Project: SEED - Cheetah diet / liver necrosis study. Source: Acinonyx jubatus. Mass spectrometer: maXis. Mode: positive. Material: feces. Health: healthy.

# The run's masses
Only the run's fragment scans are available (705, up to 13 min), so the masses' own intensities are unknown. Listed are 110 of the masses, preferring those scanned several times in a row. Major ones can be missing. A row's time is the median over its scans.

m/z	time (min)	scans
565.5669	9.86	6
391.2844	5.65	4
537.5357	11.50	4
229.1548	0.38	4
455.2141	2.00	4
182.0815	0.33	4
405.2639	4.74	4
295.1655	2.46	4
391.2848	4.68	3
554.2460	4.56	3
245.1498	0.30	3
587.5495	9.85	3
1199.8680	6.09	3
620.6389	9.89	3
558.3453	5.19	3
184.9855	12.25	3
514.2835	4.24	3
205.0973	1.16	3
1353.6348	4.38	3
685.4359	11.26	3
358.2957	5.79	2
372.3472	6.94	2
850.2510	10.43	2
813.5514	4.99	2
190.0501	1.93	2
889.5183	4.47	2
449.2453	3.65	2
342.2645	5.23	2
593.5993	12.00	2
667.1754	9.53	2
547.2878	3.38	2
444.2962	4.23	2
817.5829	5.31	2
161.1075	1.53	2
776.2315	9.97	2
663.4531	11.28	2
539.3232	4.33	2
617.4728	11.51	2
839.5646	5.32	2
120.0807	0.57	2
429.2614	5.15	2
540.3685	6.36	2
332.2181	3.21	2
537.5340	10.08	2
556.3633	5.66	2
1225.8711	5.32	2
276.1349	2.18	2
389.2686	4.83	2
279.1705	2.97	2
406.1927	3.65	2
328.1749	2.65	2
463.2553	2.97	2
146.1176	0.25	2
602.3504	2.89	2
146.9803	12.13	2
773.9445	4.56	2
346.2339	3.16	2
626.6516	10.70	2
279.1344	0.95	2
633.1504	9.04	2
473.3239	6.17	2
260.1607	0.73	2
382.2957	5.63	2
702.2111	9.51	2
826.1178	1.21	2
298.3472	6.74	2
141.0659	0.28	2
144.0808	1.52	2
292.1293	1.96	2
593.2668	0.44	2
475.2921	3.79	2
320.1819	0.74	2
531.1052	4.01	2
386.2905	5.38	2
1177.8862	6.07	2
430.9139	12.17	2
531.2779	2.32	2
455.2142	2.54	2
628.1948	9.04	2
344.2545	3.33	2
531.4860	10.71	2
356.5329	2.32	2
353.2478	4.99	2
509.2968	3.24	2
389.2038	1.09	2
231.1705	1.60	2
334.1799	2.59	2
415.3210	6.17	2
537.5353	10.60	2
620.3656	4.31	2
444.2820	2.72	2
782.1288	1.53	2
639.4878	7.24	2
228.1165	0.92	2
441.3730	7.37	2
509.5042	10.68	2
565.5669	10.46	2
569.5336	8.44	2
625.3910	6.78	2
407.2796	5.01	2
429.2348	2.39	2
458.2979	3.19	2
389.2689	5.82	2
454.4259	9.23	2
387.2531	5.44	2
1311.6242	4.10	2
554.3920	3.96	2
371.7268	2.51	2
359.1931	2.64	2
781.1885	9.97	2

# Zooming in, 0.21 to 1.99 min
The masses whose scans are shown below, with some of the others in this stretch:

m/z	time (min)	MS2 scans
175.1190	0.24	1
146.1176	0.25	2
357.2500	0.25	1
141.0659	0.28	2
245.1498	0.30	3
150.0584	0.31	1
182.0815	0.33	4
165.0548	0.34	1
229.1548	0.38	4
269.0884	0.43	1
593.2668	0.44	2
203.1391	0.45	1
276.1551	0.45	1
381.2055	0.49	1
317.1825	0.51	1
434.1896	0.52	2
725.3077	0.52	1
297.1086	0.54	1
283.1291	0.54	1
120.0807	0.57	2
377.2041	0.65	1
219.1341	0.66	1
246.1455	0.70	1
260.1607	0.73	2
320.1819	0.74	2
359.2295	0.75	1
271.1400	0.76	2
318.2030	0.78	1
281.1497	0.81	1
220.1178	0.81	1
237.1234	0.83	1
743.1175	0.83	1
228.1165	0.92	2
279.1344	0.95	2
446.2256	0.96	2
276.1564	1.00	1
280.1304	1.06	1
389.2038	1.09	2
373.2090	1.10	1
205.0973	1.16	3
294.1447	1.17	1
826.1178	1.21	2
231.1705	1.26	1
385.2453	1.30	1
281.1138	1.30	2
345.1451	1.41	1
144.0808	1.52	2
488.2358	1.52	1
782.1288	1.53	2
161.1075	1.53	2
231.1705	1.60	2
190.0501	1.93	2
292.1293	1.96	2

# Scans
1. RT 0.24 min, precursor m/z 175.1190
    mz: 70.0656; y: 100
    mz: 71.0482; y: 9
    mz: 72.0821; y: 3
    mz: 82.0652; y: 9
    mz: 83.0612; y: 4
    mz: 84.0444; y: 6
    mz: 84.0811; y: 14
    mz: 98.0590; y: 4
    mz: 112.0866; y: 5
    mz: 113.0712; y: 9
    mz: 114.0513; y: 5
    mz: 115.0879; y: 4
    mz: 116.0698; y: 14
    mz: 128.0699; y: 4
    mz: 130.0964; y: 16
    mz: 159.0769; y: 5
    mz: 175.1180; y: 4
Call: Likely Arginine, NC(N)=NCCCC(N)C(=O)O (C6H14N4O2, [M+H]+). Class: Carboxylic acids and derivatives.
Annotated peaks: m/z 70.0656 C4H8N+; m/z 71.0482 C4H7O+; m/z 82.0652 C5H8N+; m/z 83.0612 C4H7N2+; m/z 84.0444 C4H6NO+; m/z 84.0811 C5H10N+; m/z 112.0866 C5H10N3+; m/z 113.0712 C5H9N2O+; m/z 116.0698 C5H10NO2+; m/z 175.1180 C6H15N4O2+ (precursor)
Candidates for C6H14N4O2 [M+H]+, with the chance of each: Arginine, NC(N)=NCCCC(N)C(=O)O 0.82; other 0.18

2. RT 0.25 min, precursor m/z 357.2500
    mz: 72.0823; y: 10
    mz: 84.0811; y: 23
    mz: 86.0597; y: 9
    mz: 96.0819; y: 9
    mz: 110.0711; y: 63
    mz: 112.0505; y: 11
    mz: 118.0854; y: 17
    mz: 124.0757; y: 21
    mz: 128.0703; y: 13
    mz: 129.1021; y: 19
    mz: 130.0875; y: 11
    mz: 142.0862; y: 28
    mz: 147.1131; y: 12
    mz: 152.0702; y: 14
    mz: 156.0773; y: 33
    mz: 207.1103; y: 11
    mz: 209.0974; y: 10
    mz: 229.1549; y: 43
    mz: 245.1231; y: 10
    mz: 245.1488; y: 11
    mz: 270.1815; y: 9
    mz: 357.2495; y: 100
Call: Best ion formula, uncertain: C17H33N4O4+. The call may need more than this one scan.
Annotated peaks: m/z 84.0811 C5H10N+; m/z 86.0597 C4H8NO+; m/z 110.0711 C5H8N3+; m/z 112.0505 C4H6N3O+; m/z 124.0757 C7H10NO+; m/z 128.0703 C6H10NO2+; m/z 129.1021 C6H13N2O+; m/z 142.0862 C7H12NO2+; m/z 147.1131 C6H15N2O2+; m/z 152.0702 C8H10NO2+; m/z 156.0773 C6H10N3O2+; m/z 229.1549 C11H21N2O3+; m/z 245.1488 C11H21N2O4+; m/z 270.1815 C13H24N3O3+; m/z 357.2495 C17H33N4O4+ (precursor)

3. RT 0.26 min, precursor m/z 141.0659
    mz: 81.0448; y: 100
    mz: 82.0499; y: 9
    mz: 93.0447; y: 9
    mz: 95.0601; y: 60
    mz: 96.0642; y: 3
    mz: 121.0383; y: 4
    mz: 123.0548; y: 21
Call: Likely imidazole propionate, O=C(O)CCc1c[nH]cn1 (C6H8N2O2, [M+H]+).
Annotated peaks: m/z 81.0448 C4H5N2+; m/z 93.0447 C5H5N2+; m/z 95.0601 C5H7N2+; m/z 123.0548 C6H7N2O+
Candidates for C6H8N2O2 [M+H]+, with the chance of each: imidazole propionate, O=C(O)CCc1c[nH]cn1 0.71; other 0.29

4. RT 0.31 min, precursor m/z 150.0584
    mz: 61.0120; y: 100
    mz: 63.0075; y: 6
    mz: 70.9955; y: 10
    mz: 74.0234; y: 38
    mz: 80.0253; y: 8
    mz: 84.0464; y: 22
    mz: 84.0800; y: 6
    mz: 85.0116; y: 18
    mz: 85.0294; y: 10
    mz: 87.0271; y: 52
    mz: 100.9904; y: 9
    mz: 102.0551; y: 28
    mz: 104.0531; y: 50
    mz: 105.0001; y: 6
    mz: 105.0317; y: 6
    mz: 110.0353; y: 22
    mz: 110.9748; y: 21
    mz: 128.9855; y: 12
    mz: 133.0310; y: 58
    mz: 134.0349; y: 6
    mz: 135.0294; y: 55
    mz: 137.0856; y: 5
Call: Composition C5H12NO2S+; not identified further.
Annotated peaks: m/z 70.9955 C3H3S+; m/z 74.0234 C2H4NO2+; m/z 84.0800 C5H10N+; m/z 85.0116 C4H5S+; m/z 85.0294 C4H5O2+; m/z 87.0271 C4H7S+; m/z 102.0551 C4H8NO2+; m/z 104.0531 C4H10NS+; m/z 105.0001 C3H5O2S+; m/z 133.0310 C5H9O2S+

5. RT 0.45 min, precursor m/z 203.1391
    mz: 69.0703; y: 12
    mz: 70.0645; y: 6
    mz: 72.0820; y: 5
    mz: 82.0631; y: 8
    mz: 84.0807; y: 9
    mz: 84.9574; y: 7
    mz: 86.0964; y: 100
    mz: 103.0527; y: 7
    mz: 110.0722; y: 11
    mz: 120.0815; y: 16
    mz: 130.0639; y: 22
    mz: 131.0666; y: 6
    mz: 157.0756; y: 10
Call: Ion C9H19N2O3+, likely [M+H]+ of C9H18N2O3; structure open. Class: Carboxylic acids and derivatives.
Annotated peaks: m/z 69.0703 C5H9+; m/z 70.0645 C4H8N+; m/z 84.0807 C5H10N+; m/z 86.0964 C5H12N+; m/z 120.0815 C8H10N+
Candidates for C9H18N2O3 [M+H]+, with the chance of each: Ala-Ile, CCC(C)C(NC(=O)C(C)N)C(=O)O 0.22; Ala-Leu, CC(C)CC(NC(=O)C(C)N)C(=O)O 0.04; other 0.74

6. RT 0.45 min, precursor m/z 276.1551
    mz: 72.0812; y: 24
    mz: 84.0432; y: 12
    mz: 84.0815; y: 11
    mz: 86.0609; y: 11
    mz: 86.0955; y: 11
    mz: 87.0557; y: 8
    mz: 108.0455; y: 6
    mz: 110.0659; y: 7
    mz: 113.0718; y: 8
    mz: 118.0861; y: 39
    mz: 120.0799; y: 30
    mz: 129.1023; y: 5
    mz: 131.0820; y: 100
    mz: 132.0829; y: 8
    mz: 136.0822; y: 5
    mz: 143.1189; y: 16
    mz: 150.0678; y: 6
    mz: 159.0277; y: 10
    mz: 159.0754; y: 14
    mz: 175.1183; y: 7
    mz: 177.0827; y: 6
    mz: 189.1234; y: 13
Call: Small ions: 131.0820 C5H11N2O2+, 118.0861 C5H12NO2+, 87.0557 C3H7N2O+, 72.0812 C4H10N+.

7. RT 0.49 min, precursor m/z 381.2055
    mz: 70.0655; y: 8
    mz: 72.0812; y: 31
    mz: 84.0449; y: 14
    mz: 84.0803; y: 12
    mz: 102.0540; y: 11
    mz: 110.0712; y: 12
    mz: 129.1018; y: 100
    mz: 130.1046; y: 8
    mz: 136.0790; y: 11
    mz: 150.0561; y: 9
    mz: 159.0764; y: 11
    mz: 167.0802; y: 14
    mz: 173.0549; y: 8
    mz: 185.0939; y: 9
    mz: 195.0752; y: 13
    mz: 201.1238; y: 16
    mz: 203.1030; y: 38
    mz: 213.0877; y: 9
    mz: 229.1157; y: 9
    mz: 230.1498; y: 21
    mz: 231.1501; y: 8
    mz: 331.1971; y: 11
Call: Small ions: 159.0764 C6H11N2O3+, 129.1018 C6H13N2O+, 110.0712 C5H8N3+, 84.0803 C5H10N+, 84.0449 C4H6NO+, 72.0812 C4H10N+, 70.0655 C4H8N+.

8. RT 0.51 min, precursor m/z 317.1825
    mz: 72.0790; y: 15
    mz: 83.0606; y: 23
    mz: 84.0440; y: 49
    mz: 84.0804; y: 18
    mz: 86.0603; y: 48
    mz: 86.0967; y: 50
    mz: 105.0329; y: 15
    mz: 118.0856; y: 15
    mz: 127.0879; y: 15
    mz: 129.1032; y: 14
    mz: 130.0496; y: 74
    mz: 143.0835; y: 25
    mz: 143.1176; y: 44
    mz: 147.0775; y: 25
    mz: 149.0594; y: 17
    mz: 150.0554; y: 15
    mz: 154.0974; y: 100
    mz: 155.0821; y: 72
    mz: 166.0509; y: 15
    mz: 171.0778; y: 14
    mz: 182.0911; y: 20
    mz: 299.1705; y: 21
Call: Tentatively Gln-Ala-Val, CC(NC(=O)C(N)CCC(N)=O)C(=O)NC(C(=O)O)C(C)C or a related isomer (C13H24N4O5, [M+H]+).
Annotated peaks: m/z 83.0606 C4H7N2+; m/z 84.0440 C4H6NO+; m/z 84.0804 C5H10N+; m/z 86.0603 C4H8NO+; m/z 86.0967 C5H12N+; m/z 105.0329 C7H5O+; m/z 118.0856 C5H12NO2+; m/z 129.1032 C6H13N2O+; m/z 130.0496 C5H8NO3+; m/z 143.1176 C7H15N2O+; m/z 149.0594 C9H9O2+; m/z 150.0554 C8H8NO2+; m/z 154.0974 C7H12N3O+; m/z 155.0821 C7H11N2O2+; m/z 166.0509 C8H8NO3+; m/z 299.1705 C13H23N4O4+

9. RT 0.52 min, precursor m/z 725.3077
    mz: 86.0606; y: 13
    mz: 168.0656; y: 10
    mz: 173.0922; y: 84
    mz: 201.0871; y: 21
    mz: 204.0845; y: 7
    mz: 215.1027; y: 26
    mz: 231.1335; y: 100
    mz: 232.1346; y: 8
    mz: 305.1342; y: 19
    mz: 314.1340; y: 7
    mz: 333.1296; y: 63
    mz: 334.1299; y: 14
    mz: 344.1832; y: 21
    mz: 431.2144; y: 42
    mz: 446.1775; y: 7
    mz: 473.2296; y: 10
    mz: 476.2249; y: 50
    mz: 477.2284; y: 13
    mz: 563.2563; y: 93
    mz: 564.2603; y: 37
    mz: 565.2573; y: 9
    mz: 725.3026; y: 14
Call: Best ion formula, uncertain: C29H49N4O17+.
Annotated peaks: m/z 86.0606 C4H8NO+; m/z 168.0656 C8H10NO3+; m/z 173.0922 C7H13N2O3+; m/z 201.0871 C8H13N2O4+; m/z 215.1027 C9H15N2O4+; m/z 231.1335 C10H19N2O4+; m/z 305.1342 C12H21N2O7+; m/z 314.1340 C13H20N3O6+; m/z 333.1296 C13H21N2O8+; m/z 431.2144 C18H31N4O8+; m/z 446.1775 C18H28N3O10+; m/z 476.2249 C20H34N3O10+; m/z 563.2563 C23H39N4O12+; m/z 565.2573 C19H41N4O15+; m/z 725.3026 C29H49N4O17+ (precursor)

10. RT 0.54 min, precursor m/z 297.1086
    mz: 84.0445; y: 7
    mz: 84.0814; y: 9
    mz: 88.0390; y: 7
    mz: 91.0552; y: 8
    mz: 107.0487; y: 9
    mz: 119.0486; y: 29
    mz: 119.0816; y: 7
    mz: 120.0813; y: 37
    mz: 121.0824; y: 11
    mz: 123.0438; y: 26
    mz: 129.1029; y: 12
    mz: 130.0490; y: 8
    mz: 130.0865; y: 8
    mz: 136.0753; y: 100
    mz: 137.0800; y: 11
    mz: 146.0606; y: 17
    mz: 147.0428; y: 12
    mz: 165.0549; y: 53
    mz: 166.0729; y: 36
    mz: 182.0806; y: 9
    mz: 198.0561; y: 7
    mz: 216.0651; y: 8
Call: Tentatively Aspartyltyrosine, NC(CC(=O)O)C(=O)NC(Cc1ccc(O)cc1)C(=O)O or a related isomer (C13H16N2O6, [M+H]+).
Annotated peaks: m/z 84.0445 C4H6NO+; m/z 84.0814 C5H10N+; m/z 88.0390 C3H6NO2+; m/z 91.0552 C7H7+; m/z 107.0487 C7H7O+; m/z 119.0486 C8H7O+; m/z 119.0816 C4H11N2O2+; m/z 120.0813 C8H10N+; m/z 123.0438 C7H7O2+; m/z 129.1029 C6H13N2O+; m/z 130.0490 C5H8NO3+; m/z 130.0865 C6H12NO2+; m/z 136.0753 C8H10NO+; m/z 146.0606 C9H8NO+; m/z 165.0549 C9H9O3+; m/z 166.0729 C8H10N2O2+•; m/z 182.0806 C9H12NO3+; m/z 216.0651 C12H10NO3+
Candidates for C13H16N2O6 [M+H]+, with the chance of each: Aspartyltyrosine, NC(CC(=O)O)C(=O)NC(Cc1ccc(O)cc1)C(=O)O 0.39; NC(CC(=O)NC(Cc1ccc(O)cc1)C(=O)O)C(=O)O 0.30; other 0.31

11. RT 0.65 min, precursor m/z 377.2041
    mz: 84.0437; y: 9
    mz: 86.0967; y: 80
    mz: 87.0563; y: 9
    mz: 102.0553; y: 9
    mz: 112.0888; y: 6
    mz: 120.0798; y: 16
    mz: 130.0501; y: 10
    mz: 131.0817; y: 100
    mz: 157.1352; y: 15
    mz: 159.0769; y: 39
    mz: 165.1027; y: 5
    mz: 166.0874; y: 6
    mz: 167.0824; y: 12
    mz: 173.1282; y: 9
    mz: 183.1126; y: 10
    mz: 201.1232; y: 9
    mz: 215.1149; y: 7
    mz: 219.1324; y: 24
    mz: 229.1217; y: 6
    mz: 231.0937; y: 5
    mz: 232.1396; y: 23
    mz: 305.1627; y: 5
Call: Small ions: 173.1282 C8H17N2O2+, 165.1027 C9H13N2O+, 159.0769 C6H11N2O3+, 131.0817 C5H11N2O2+, 130.0501 C5H8NO3+, 102.0553 C4H8NO2+, 86.0967 C5H12N+. Commonly read as 86.0967 (leucine or isoleucine immonium), though other structures fit.

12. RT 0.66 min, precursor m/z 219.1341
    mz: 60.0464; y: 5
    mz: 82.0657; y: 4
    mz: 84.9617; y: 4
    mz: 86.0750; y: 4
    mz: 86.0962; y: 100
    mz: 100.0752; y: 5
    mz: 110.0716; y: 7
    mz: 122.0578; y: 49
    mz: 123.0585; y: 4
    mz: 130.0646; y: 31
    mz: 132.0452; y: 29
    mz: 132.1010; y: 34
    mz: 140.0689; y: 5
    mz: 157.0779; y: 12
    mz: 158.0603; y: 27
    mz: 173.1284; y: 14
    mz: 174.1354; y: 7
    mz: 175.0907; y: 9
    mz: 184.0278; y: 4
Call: Tentatively Serylleucine, CC(C)CC(NC(=O)C(N)CO)C(=O)O or a related isomer (C9H18N2O4, [M+H]+). Class: Carboxylic acids and derivatives.
Annotated peaks: m/z 82.0657 C5H8N+; m/z 86.0962 C5H12N+; m/z 100.0752 C5H10NO+; m/z 130.0646 C9H8N+; m/z 132.1010 C6H14NO2+; m/z 173.1284 C8H17N2O2+
Candidates for C9H18N2O4 [M+H]+, with the chance of each: Serylleucine, CC(C)CC(NC(=O)C(N)CO)C(=O)O 0.16; Ser-Ile, CCC(C)C(NC(=O)C(N)CO)C(=O)O 0.04; other 0.80

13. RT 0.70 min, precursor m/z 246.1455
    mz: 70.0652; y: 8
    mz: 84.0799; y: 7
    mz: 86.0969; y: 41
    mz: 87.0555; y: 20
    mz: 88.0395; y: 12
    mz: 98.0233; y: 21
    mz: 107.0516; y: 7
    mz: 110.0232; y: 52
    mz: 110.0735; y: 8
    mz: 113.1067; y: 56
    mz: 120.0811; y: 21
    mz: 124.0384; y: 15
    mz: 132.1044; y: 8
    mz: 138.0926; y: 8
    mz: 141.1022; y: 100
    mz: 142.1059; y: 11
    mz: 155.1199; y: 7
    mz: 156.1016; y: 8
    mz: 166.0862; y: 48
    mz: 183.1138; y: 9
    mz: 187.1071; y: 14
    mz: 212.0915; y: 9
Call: Tentatively Asn-Leu, CC(C)CC(NC(=O)C(N)CC(N)=O)C(=O)O or a related isomer (C10H19N3O4, [M+H]+).
Annotated peaks: m/z 70.0652 C4H8N+; m/z 84.0799 C5H10N+; m/z 86.0969 C5H12N+; m/z 87.0555 C3H7N2O+; m/z 88.0395 C3H6NO2+; m/z 98.0233 C4H4NO2+; m/z 110.0232 C5H4NO2+; m/z 113.1067 C6H13N2+; m/z 120.0811 C8H10N+; m/z 124.0384 C6H6NO2+; m/z 141.1022 C7H13N2O+; m/z 156.1016 C8H14NO2+; m/z 166.0862 C9H12NO2+; m/z 183.1138 C9H15N2O2+; m/z 187.1071 C8H15N2O3+

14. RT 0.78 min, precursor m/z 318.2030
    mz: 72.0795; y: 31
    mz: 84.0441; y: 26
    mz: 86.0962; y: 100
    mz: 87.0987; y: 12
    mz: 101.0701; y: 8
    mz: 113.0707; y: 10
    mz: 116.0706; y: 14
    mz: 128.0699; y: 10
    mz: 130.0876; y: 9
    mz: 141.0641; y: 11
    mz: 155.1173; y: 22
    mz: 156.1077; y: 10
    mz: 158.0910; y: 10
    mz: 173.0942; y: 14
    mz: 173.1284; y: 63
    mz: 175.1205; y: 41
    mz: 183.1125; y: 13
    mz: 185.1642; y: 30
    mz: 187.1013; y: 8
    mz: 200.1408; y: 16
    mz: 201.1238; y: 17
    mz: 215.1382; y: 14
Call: Best ion formula, uncertain: C14H28N3O5+.
Annotated peaks: m/z 84.0441 C4H6NO+; m/z 86.0962 C5H12N+; m/z 101.0701 C4H9N2O+; m/z 113.0707 C5H9N2O+; m/z 116.0706 C5H10NO2+; m/z 128.0699 C6H10NO2+; m/z 155.1173 C8H15N2O+; m/z 173.0942 C10H11N3+•; m/z 173.1284 C8H17N2O2+; m/z 183.1125 C9H15N2O2+; m/z 185.1642 C10H21N2O+; m/z 201.1238 C9H17N2O3+; m/z 215.1382 C10H19N2O3+
Candidates for C14H27N3O5 [M+H]+, with the chance of each: Ser-Leu-Val, CC(C)CC(NC(=O)C(N)CO)C(=O)NC(C(=O)O)C(C)C 0.16; Leu-Ser-Val, CC(C)CC(N)C(=O)NC(CO)C(=O)NC(C(=O)O)C(C)C 0.08; Ser-Ile-Val, CCC(C)C(NC(=O)C(N)CO)C(=O)NC(C(=O)O)C(C)C 0.06; Val-Ile-Ser, CCC(C)C(NC(=O)C(N)C(C)C)C(=O)NC(CO)C(=O)O 0.04; Val-Leu-Ser, CC(C)CC(NC(=O)C(N)C(C)C)C(=O)NC(CO)C(=O)O 0.04; other 0.62

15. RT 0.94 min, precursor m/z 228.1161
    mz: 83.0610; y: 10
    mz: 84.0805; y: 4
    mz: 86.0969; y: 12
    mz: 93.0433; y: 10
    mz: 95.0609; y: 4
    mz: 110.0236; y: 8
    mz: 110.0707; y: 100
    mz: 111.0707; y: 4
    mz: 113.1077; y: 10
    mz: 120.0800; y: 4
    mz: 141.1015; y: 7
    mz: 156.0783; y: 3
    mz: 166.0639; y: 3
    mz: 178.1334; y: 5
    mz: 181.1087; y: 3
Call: Small ions: 113.1077 C6H13N2+, 86.0969 C5H12N+.

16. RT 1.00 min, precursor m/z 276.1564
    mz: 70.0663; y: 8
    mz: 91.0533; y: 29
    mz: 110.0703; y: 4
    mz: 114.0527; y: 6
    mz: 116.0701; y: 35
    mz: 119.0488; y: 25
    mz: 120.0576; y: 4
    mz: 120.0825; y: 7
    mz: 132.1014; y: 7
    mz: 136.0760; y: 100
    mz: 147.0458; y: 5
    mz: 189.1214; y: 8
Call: Small ions: 136.0760 C8H10NO+, 116.0701 C5H10NO2+. Commonly read as 136.0760 (tyrosine immonium), though other structures fit.

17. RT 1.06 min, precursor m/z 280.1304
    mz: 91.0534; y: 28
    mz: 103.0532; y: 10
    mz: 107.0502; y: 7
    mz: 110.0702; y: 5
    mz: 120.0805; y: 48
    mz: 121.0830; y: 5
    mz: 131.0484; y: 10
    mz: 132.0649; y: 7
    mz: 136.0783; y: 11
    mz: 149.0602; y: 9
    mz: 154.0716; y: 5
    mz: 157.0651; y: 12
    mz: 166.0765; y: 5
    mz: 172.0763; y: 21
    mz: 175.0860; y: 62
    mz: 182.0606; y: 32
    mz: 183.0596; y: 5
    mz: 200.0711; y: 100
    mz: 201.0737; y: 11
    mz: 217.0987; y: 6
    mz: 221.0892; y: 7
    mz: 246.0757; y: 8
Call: Likely asparaginyl-phenylalanine, NC(=O)CC(N)C(=O)NC(Cc1ccccc1)C(=O)O or a close isomer (C13H17N3O4, [M+H]+). Class: Carboxylic acids and derivatives.
Annotated peaks: m/z 91.0534 C7H7+; m/z 120.0805 C8H10N+; m/z 131.0484 C9H7O+; m/z 132.0649 C5H10NO3+; m/z 149.0602 C9H9O2+; m/z 157.0651 C11H9O+; m/z 172.0763 C11H10NO+; m/z 175.0860 C10H11N2O+; m/z 182.0606 C12H8NO+; m/z 200.0711 C12H10NO2+

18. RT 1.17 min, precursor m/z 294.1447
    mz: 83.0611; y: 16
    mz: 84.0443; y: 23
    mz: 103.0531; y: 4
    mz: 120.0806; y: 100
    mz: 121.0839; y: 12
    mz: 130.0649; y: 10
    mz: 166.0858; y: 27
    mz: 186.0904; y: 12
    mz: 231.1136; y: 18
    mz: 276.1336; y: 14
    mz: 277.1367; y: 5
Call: Likely Gln-Phe, NC(=O)CCC(N)C(=O)NC(Cc1ccccc1)C(=O)O or a close isomer (C14H19N3O4, [M+H]+). Class: Carboxylic acids and derivatives.
Annotated peaks: m/z 83.0611 C4H7N2+; m/z 84.0443 C4H6NO+; m/z 120.0806 C8H10N+; m/z 130.0649 C9H8N+; m/z 166.0858 C9H12NO2+; m/z 186.0904 C12H12NO+; m/z 231.1136 C13H15N2O2+; m/z 276.1336 C14H18N3O3+

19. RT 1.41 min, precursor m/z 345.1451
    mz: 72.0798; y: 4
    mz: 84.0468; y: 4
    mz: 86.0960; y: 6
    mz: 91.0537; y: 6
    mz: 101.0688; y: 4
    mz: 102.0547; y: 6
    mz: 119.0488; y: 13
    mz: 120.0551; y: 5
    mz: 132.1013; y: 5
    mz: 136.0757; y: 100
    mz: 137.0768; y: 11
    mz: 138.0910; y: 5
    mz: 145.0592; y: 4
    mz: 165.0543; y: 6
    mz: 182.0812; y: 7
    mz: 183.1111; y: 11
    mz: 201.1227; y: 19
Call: Tentatively Tyr-Tyr, NC(Cc1ccc(O)cc1)C(=O)NC(Cc1ccc(O)cc1)C(=O)O or a related isomer (C18H20N2O5, [M+H]+).
Annotated peaks: m/z 86.0960 C5H12N+; m/z 91.0537 C7H7+; m/z 102.0547 C4H8NO2+; m/z 119.0488 C8H7O+; m/z 132.1013 C6H14NO2+; m/z 136.0757 C8H10NO+; m/z 138.0910 C8H12NO+; m/z 165.0543 C9H9O3+; m/z 182.0812 C9H12NO3+

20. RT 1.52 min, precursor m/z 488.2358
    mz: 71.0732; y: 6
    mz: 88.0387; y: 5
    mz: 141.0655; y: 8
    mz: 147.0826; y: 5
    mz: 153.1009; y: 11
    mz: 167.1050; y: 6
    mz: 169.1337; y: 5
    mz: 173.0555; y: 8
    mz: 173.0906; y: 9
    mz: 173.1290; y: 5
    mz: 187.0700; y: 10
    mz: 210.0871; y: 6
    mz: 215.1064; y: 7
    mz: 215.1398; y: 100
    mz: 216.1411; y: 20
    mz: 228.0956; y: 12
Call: Small ions: 173.1290 C8H17N2O2+, 173.0555 C6H9N2O4+, 169.1337 C9H17N2O+, 141.0655 C6H9N2O2+.

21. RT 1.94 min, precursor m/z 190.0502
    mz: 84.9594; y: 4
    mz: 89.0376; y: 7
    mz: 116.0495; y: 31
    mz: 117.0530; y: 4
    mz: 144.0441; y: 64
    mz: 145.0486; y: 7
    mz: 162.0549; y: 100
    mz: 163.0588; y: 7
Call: Likely Kynurenic acid, O=C(O)c1cc(=O)c2ccccc2[nH]1 (C10H7NO3, [M+H]+). Class: Quinolines and derivatives.
Annotated peaks: m/z 89.0376 C7H5+; m/z 116.0495 C8H6N+; m/z 144.0441 C9H6NO+; m/z 162.0549 C9H8NO2+
Candidates for C10H7NO3 [M+H]+, with the chance of each: Kynurenic acid, O=C(O)c1cc(=O)c2ccccc2[nH]1 0.78; 8-hydroxy-2-quinolinecarboxylic acid, O=C(O)c1ccc2cccc(O)c2n1 0.05; other 0.17

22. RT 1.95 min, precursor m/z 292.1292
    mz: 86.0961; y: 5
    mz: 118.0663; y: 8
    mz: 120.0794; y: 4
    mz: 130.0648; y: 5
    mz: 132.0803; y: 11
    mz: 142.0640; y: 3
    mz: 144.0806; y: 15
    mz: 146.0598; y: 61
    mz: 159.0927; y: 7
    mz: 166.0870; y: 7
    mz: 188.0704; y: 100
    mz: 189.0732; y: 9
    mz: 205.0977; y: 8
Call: Tentatively NC(CO)C(=O)NC(Cc1c[nH]c2ccccc12)C(=O)O or a related isomer (C14H17N3O4, [M+H]+). Class: Carboxylic acids and derivatives.
Annotated peaks: m/z 86.0961 C5H12N+; m/z 130.0648 C9H8N+; m/z 132.0803 C9H10N+; m/z 144.0806 C10H10N+; m/z 146.0598 C9H8NO+; m/z 159.0927 C10H11N2+; m/z 166.0870 C9H12NO2+; m/z 188.0704 C11H10NO2+; m/z 205.0977 C11H13N2O2+

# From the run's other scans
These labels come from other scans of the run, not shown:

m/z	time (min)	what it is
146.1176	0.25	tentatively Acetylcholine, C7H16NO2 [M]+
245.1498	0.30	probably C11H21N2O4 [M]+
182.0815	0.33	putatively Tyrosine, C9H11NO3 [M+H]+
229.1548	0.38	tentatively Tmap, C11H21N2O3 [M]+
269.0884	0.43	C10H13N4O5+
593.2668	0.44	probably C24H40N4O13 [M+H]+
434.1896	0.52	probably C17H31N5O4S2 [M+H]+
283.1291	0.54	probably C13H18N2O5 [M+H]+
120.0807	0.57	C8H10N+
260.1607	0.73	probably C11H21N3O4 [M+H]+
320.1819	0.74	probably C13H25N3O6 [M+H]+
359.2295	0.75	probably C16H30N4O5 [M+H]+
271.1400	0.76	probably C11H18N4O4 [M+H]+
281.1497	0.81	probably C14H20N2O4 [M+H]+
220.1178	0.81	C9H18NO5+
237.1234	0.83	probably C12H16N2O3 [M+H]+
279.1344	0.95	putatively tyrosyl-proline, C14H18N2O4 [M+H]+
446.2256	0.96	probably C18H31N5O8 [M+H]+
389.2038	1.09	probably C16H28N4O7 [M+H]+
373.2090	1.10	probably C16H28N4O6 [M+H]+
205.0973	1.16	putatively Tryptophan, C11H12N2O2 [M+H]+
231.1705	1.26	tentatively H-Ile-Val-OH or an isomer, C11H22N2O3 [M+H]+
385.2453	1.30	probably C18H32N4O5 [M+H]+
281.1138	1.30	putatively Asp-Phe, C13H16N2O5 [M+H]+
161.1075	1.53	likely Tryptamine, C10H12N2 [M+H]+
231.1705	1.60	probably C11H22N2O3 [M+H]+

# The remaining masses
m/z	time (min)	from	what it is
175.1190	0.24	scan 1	likely Arginine, C6H14N4O2 [M+H]+
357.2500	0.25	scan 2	tentatively C17H33N4O4+
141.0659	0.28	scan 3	likely imidazole propionate, C6H8N2O2 [M+H]+
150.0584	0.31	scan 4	C5H12NO2S+
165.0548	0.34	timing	probably [M+H-NH3]+ of the molecule that gives 182.0815 (putatively Tyrosine)
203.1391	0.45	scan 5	probably C9H18N2O3 [M+H]+
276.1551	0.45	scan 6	not assigned
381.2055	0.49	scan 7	not assigned
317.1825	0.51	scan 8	tentatively Gln-Ala-Val or an isomer, C13H24N4O5 [M+H]+
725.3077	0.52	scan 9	tentatively C29H49N4O17+
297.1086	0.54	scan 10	tentatively Aspartyltyrosine or an isomer, C13H16N2O6 [M+H]+
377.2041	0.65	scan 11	not assigned
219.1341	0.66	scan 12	tentatively Serylleucine or an isomer, C9H18N2O4 [M+H]+
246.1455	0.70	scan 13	tentatively Asn-Leu or an isomer, C10H19N3O4 [M+H]+
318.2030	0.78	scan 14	tentatively C14H28N3O5+
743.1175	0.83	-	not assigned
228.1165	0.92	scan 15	not assigned
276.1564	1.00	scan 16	not assigned
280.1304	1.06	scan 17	likely asparaginyl-phenylalanine or an isomer, C13H17N3O4 [M+H]+
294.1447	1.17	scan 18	likely Gln-Phe or an isomer, C14H19N3O4 [M+H]+
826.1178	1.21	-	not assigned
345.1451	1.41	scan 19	tentatively Tyr-Tyr or an isomer, C18H20N2O5 [M+H]+
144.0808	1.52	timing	probably [M+H-NH3]+ of the molecule that gives 161.1075 (likely Tryptamine)
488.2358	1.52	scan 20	not assigned
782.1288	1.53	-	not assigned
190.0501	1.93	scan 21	likely Kynurenic acid, C10H7NO3 [M+H]+
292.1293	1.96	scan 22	tentatively NC(CO)C(=O)NC(Cc1c[nH]c2ccccc12)C(=O)O or an isomer, C14H17N3O4 [M+H]+

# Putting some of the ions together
- At 0.33 min, 2 masses probably come from one molecule, putatively Tyrosine (C9H11NO3): 182.0815 [M+H]+ and 165.0548 [M+H-NH3]+.
- At 1.53 min, 2 masses probably come from one molecule, likely Tryptamine (C10H12N2): 161.1075 [M+H]+ and 144.0808 [M+H-NH3]+.